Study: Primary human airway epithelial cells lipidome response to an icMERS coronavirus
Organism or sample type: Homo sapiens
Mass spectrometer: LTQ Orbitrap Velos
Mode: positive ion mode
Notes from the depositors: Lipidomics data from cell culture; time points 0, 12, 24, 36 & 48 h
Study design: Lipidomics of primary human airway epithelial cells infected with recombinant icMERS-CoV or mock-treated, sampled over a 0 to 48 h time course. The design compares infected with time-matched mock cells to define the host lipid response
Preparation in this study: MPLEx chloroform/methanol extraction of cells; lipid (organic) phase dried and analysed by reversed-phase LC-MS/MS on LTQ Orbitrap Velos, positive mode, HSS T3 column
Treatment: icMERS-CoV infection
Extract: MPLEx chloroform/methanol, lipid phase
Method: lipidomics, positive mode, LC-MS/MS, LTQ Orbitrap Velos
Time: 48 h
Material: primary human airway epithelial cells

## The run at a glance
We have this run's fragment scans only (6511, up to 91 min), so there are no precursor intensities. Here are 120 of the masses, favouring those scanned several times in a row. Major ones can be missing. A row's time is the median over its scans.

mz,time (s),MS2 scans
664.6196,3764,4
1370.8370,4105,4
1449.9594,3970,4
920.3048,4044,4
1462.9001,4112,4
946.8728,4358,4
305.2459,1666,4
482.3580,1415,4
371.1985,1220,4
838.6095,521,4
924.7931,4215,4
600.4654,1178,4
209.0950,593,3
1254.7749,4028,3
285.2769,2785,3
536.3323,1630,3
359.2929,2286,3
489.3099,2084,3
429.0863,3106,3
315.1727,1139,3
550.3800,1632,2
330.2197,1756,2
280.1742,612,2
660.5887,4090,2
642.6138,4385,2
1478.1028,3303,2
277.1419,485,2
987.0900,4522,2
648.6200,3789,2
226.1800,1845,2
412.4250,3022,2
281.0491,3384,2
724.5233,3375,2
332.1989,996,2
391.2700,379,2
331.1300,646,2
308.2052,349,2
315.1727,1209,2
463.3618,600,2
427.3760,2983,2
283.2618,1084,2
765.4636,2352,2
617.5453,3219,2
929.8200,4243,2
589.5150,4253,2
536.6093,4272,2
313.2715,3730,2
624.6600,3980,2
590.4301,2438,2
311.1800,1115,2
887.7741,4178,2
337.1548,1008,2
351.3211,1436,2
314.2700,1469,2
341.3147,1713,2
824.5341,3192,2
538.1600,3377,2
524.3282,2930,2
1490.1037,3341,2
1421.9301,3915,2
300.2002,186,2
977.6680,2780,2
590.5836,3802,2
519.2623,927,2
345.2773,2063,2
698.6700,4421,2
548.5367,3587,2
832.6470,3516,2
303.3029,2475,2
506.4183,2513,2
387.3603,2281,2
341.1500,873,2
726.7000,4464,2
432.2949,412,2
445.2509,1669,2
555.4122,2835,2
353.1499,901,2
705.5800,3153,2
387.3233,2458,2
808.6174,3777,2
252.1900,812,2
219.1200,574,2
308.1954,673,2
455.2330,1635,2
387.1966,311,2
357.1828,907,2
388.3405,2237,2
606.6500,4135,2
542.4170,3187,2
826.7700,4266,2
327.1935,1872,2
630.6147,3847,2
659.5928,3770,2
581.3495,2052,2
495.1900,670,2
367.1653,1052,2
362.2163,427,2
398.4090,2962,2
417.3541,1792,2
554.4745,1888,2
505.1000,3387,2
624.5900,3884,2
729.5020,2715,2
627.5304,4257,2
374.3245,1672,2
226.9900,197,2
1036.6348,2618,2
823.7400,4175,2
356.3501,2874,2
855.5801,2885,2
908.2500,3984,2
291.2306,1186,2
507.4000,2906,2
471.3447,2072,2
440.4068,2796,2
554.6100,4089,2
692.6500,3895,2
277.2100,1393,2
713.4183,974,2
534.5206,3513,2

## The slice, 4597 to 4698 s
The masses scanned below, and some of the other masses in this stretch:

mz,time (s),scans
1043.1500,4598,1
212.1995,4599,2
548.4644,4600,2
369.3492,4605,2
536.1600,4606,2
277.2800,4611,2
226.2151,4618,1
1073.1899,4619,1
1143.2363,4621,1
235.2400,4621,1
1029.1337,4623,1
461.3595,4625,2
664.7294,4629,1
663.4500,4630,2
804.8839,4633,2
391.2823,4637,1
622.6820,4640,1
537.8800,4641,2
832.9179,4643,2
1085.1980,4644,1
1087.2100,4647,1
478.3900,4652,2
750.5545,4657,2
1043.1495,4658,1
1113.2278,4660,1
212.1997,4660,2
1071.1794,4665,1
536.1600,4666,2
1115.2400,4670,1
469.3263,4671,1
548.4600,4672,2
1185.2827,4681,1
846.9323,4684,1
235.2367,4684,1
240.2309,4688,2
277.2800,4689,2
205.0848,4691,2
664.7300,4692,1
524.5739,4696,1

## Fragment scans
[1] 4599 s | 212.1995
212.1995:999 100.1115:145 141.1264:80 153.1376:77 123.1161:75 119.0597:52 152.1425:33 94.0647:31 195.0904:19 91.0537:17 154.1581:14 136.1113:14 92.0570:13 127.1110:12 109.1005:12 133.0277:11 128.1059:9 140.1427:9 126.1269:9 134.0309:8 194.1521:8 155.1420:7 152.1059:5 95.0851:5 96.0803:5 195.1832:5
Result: Likely formula C13H25NO ([M+H]+, ion C13H26NO+). Estimated probability 0.75.
Peak formulas, by exact mass: 91.0537 = C7H7+; 94.0647 = C6H8N+; 100.1115 = C6H14N+; 109.1005 = C8H13+; 123.1161 = C9H15+ (loss of C4H11NO); 126.1269 = C8H16N+ (loss of C5H10O); 127.1110 = C8H15O+ (loss of C5H11N); 128.1059 = C7H14NO+ (loss of C6H12); 140.1427 = C9H18N+ (loss of C4H8O); 141.1264 = C9H17O+ (loss of C4H9N); 152.1425 = C10H18N+ (loss of C3H8O); 154.1581 = C10H20N+ (loss of C3H6O); 212.1995 = precursor

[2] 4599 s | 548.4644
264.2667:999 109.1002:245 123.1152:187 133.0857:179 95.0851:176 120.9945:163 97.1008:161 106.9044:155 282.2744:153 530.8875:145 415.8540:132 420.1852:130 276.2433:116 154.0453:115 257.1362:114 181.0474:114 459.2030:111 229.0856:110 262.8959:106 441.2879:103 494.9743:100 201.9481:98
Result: Ion formula probably C34H62NO4+. Estimated probability 0.79.
Peak formulas, by exact mass: 95.0851 = C7H11+; 97.1008 = C7H13+; 109.1002 = C8H13+; 123.1152 = C9H15+; 264.2667 = C18H34N+; 276.2433 = C19H32O+•

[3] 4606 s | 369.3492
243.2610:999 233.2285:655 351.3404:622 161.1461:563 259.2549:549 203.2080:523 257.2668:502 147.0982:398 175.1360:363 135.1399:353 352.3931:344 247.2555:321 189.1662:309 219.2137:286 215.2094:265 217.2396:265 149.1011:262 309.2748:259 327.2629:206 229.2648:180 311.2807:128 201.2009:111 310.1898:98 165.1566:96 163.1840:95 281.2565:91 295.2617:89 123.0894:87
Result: Composition C27H45+; not identified further. A better scan would help confirm this. Much of the strong signal is not assigned to this ion.

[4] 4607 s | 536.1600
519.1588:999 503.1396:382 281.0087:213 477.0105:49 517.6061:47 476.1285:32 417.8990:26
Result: Reads as siloxane background ion. A better scan would help confirm this. Estimated probability 0.93.

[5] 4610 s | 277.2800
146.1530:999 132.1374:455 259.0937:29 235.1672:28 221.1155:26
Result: No formula scored well. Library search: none.

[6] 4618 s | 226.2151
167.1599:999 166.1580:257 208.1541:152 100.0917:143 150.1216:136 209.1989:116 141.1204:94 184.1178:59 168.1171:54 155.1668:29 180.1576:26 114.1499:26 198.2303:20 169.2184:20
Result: Ion formula probably C14H28NO+. Much of the strong signal is not assigned to this ion.

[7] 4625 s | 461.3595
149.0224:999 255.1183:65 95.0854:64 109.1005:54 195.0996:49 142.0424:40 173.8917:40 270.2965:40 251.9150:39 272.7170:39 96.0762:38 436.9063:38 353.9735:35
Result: Ion formula probably C29H49O4+. The call may need more than this one scan. Estimated probability 0.71.
Peak formulas, by exact mass: 95.0854 = C7H11+; 109.1005 = C8H13+; 149.0224 = C8H5O3+; 195.0996 = C11H15O3+

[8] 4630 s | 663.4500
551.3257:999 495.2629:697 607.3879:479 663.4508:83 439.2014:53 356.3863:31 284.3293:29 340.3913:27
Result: Likely Tris(2,4-di-tert-butylphenyl)phosphate, CC(C)(C)c1ccc(OP(=O)(Oc2ccc(C(C)(C)C)cc2C(C)(C)C)Oc2ccc(C(C)(C)C)cc2C(C)(C)C)c(C(C)(C)C)c1 (C42H63O4P, [M+H]+). Estimated probability 0.80.
Candidates for C42H63O4P [M+H]+, with the chance of each: Tris(2,4-di-tert-butylphenyl)phosphate, CC(C)(C)c1ccc(OP(=O)(Oc2ccc(C(C)(C)C)cc2C(C)(C)C)Oc2ccc(C(C)(C)C)cc2C(C)(C)C)c(C(C)(C)C)c1 0.80; tris(3,5-ditert-butylphenyl) phosphate, CC(C)(C)c1cc(OP(=O)(Oc2cc(C(C)(C)C)cc(C(C)(C)C)c2)Oc2cc(C(C)(C)C)cc(C(C)(C)C)c2)cc(C(C)(C)C)c1 0.04; none of these 0.16
Peak formulas, by exact mass: 439.2014 = C26H32O4P+; 495.2629 = C30H40O4P+; 551.3257 = C34H48O4P+; 607.3879 = C38H56O4P+ (loss of C4H8); 663.4508 = precursor

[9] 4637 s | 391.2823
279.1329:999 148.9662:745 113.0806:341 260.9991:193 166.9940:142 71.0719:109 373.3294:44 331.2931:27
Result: Ion formula probably C24H39O4+. A better scan would help confirm this. Much of the strong signal is not assigned to this ion.

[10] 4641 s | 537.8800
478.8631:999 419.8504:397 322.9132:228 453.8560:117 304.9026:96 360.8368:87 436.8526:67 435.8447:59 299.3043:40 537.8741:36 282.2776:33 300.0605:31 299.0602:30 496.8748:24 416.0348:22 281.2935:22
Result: Reads as inorganic or metal-containing ion. Estimated probability 0.80.

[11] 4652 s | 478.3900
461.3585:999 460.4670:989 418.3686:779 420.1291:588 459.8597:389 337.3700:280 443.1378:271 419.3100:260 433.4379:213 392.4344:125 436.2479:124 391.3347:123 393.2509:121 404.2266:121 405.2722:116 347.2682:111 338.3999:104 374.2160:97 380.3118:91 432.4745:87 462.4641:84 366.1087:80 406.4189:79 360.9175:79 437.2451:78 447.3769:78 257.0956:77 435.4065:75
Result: Neutral losses: C2H4O2 to 418.3686, C2H8NO4P to 337.3700. No formula scored well. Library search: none.

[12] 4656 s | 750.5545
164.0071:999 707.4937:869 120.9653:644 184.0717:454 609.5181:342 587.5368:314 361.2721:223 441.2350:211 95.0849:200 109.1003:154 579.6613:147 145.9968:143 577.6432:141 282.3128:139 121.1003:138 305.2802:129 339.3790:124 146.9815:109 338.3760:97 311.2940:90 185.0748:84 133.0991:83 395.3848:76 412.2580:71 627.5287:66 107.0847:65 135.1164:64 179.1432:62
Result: Fragments with one fitting formula: 135.1164 C10H15+, 121.1003 C9H13+, 109.1003 C8H13+, 107.0847 C8H11+, 95.0849 C7H11+. No formula scored well. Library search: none.

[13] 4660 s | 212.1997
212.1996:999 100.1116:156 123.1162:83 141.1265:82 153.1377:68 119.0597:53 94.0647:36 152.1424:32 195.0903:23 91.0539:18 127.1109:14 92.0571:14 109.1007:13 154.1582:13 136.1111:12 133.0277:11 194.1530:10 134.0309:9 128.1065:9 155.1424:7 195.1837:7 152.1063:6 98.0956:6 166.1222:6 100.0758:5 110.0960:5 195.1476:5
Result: Likely formula C13H25NO ([M+H]+, ion C13H26NO+). Estimated probability 0.74.
Peak formulas, by exact mass: 91.0539 = C7H7+; 94.0647 = C6H8N+; 100.1116 = C6H14N+; 109.1007 = C8H13+; 123.1162 = C9H15+ (loss of C4H11NO); 127.1109 = C8H15O+ (loss of C5H11N); 128.1065 = C7H14NO+ (loss of C6H12); 141.1265 = C9H17O+ (loss of C4H9N); 152.1424 = C10H18N+ (loss of C3H8O); 154.1582 = C10H20N+ (loss of C3H6O); 212.1996 = precursor

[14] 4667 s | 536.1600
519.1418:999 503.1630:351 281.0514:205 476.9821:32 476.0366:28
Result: Reads as siloxane background ion. A better scan would help confirm this. Estimated probability 0.93.

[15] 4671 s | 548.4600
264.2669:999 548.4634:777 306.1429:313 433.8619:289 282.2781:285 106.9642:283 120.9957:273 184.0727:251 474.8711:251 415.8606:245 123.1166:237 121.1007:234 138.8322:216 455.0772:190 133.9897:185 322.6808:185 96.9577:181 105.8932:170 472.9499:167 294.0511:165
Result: Fragments with one fitting formula: 123.1166 C9H15+, 121.1007 C9H13+. No formula scored well. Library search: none.

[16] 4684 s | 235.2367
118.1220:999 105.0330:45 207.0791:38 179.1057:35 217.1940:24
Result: Composition C12H31N2O2+; not identified further. Estimated probability 0.97.
Peak formulas, by exact mass: 118.1220 = C6H16NO+

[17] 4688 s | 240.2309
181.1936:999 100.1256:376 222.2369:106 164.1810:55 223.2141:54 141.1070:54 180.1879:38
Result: Ion formula probably C15H30NO+. Estimated probability 0.53.
Peak formulas, by exact mass: 181.1936 = C13H25+ (loss of C2H5NO)

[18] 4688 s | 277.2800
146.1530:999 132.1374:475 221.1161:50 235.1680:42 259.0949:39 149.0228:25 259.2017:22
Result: No formula scored well. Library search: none.

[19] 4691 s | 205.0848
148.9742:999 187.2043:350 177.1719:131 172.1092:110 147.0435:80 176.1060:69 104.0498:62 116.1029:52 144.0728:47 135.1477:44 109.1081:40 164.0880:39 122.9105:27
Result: Ion formula probably C12H13O3+. A better scan would help confirm this. Much of the strong signal is not assigned to this ion.

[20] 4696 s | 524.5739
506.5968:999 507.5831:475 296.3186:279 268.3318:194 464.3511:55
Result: Ion formula probably C35H74NO+.

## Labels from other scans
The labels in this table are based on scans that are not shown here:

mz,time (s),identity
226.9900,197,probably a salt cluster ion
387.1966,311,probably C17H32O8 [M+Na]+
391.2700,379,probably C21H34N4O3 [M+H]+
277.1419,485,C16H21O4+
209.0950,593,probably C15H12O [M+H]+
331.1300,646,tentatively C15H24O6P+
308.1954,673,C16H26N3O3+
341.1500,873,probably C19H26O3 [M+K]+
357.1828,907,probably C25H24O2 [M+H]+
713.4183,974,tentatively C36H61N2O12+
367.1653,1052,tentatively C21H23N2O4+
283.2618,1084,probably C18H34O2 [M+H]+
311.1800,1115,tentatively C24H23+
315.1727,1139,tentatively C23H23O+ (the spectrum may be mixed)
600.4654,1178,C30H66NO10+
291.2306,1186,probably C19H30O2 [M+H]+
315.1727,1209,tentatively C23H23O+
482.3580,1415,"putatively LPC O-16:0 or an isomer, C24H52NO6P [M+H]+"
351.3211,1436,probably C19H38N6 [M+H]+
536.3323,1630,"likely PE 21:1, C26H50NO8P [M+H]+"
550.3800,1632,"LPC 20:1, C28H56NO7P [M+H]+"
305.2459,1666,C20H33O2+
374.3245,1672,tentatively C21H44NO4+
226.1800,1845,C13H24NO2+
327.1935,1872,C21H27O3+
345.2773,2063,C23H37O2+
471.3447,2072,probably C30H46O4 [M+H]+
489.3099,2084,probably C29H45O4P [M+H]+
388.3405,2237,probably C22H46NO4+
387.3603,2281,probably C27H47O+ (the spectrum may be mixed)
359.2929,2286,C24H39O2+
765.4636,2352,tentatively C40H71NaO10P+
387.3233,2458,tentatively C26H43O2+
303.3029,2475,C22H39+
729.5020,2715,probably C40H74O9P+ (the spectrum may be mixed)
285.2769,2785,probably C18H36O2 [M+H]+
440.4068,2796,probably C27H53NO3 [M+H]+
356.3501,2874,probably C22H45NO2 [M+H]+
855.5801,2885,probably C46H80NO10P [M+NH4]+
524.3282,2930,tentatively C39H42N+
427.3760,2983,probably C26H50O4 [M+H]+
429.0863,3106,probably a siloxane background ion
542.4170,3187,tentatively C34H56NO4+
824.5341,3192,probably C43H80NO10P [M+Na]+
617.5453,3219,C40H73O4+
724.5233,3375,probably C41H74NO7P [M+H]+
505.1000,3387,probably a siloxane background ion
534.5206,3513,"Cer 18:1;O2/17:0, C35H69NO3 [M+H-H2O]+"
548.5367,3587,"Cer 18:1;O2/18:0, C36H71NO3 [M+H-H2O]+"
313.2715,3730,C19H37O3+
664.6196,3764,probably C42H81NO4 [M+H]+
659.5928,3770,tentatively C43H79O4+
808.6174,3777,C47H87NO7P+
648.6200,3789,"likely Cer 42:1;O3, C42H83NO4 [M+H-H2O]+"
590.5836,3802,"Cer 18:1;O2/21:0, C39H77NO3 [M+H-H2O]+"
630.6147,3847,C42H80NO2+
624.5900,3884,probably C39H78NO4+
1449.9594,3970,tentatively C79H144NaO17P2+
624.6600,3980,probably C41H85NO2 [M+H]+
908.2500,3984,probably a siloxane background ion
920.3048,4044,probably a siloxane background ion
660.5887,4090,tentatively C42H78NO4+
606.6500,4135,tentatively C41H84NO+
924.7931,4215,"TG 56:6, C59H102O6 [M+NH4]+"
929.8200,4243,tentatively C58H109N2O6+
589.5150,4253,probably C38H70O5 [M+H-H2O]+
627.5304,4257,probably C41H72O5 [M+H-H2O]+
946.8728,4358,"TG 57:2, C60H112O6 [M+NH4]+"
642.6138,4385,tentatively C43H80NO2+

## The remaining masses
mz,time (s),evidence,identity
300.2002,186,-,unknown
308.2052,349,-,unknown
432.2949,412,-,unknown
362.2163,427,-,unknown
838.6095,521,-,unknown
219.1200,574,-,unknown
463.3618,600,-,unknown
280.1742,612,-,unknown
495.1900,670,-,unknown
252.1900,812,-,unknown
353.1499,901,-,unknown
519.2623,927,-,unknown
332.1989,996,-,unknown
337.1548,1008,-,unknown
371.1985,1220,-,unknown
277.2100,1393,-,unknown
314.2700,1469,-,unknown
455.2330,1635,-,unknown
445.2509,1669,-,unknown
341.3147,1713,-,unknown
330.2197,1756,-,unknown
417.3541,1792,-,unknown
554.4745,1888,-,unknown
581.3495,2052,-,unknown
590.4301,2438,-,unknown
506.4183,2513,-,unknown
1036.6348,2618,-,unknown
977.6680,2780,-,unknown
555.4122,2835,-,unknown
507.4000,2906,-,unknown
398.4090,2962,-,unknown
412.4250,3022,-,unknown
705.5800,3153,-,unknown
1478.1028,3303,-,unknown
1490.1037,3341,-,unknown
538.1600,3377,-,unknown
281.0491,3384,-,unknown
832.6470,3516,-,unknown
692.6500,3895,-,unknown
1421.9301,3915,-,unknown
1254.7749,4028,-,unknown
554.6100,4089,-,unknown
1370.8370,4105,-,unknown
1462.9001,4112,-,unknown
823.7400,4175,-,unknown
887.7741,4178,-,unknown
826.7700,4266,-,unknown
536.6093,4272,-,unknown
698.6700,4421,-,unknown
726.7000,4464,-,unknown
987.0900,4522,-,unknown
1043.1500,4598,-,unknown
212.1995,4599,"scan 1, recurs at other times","probably C13H25NO [M+H]+ (perhaps background, or a peak's tail)"
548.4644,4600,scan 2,tentatively C34H62NO4+
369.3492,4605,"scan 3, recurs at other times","probably C27H45+ (the spectrum may be mixed) (perhaps background, or a peak's tail)"
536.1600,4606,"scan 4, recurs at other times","probably a siloxane background ion (perhaps background, or a peak's tail)"
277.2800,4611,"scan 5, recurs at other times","unknown (perhaps background, or a peak's tail)"
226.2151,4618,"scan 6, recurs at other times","tentatively C14H28NO+ (the spectrum may be mixed) (perhaps background, or a peak's tail)"
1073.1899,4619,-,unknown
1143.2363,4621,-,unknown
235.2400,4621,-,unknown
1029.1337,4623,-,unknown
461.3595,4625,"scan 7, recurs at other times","tentatively C29H49O4+ (perhaps background, or a peak's tail)"
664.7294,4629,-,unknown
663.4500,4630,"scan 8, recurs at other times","likely Tris(2,4-di-tert-butylphenyl)phosphate, C42H63O4P [M+H]+, usually a lab contaminant (perhaps background, or a peak's tail)"
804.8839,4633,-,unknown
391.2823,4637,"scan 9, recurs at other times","tentatively C24H39O4+ (the spectrum may be mixed) (perhaps background, or a peak's tail)"
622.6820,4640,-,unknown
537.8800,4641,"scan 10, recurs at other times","probably an inorganic or metal-containing ion (perhaps background, or a peak's tail)"
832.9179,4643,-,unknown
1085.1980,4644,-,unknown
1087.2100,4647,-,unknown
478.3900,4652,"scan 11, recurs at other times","unknown (perhaps background, or a peak's tail)"
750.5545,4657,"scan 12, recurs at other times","unknown (perhaps background, or a peak's tail)"
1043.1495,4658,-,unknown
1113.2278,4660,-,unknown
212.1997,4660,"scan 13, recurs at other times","probably C13H25NO [M+H]+ (perhaps background, or a peak's tail)"
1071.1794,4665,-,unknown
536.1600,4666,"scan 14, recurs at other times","probably a siloxane background ion (perhaps background, or a peak's tail)"
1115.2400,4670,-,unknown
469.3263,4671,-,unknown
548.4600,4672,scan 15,unknown
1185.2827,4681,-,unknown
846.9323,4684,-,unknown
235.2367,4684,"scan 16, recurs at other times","C12H31N2O2+ (perhaps background, or a peak's tail)"
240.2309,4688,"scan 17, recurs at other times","tentatively C15H30NO+ (perhaps background, or a peak's tail)"
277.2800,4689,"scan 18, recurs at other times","unknown (perhaps background, or a peak's tail)"
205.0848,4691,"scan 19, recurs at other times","tentatively C12H13O3+ (the spectrum may be mixed) (perhaps background, or a peak's tail)"
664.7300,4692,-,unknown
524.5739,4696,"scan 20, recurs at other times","tentatively C35H74NO+ (perhaps background, or a peak's tail)"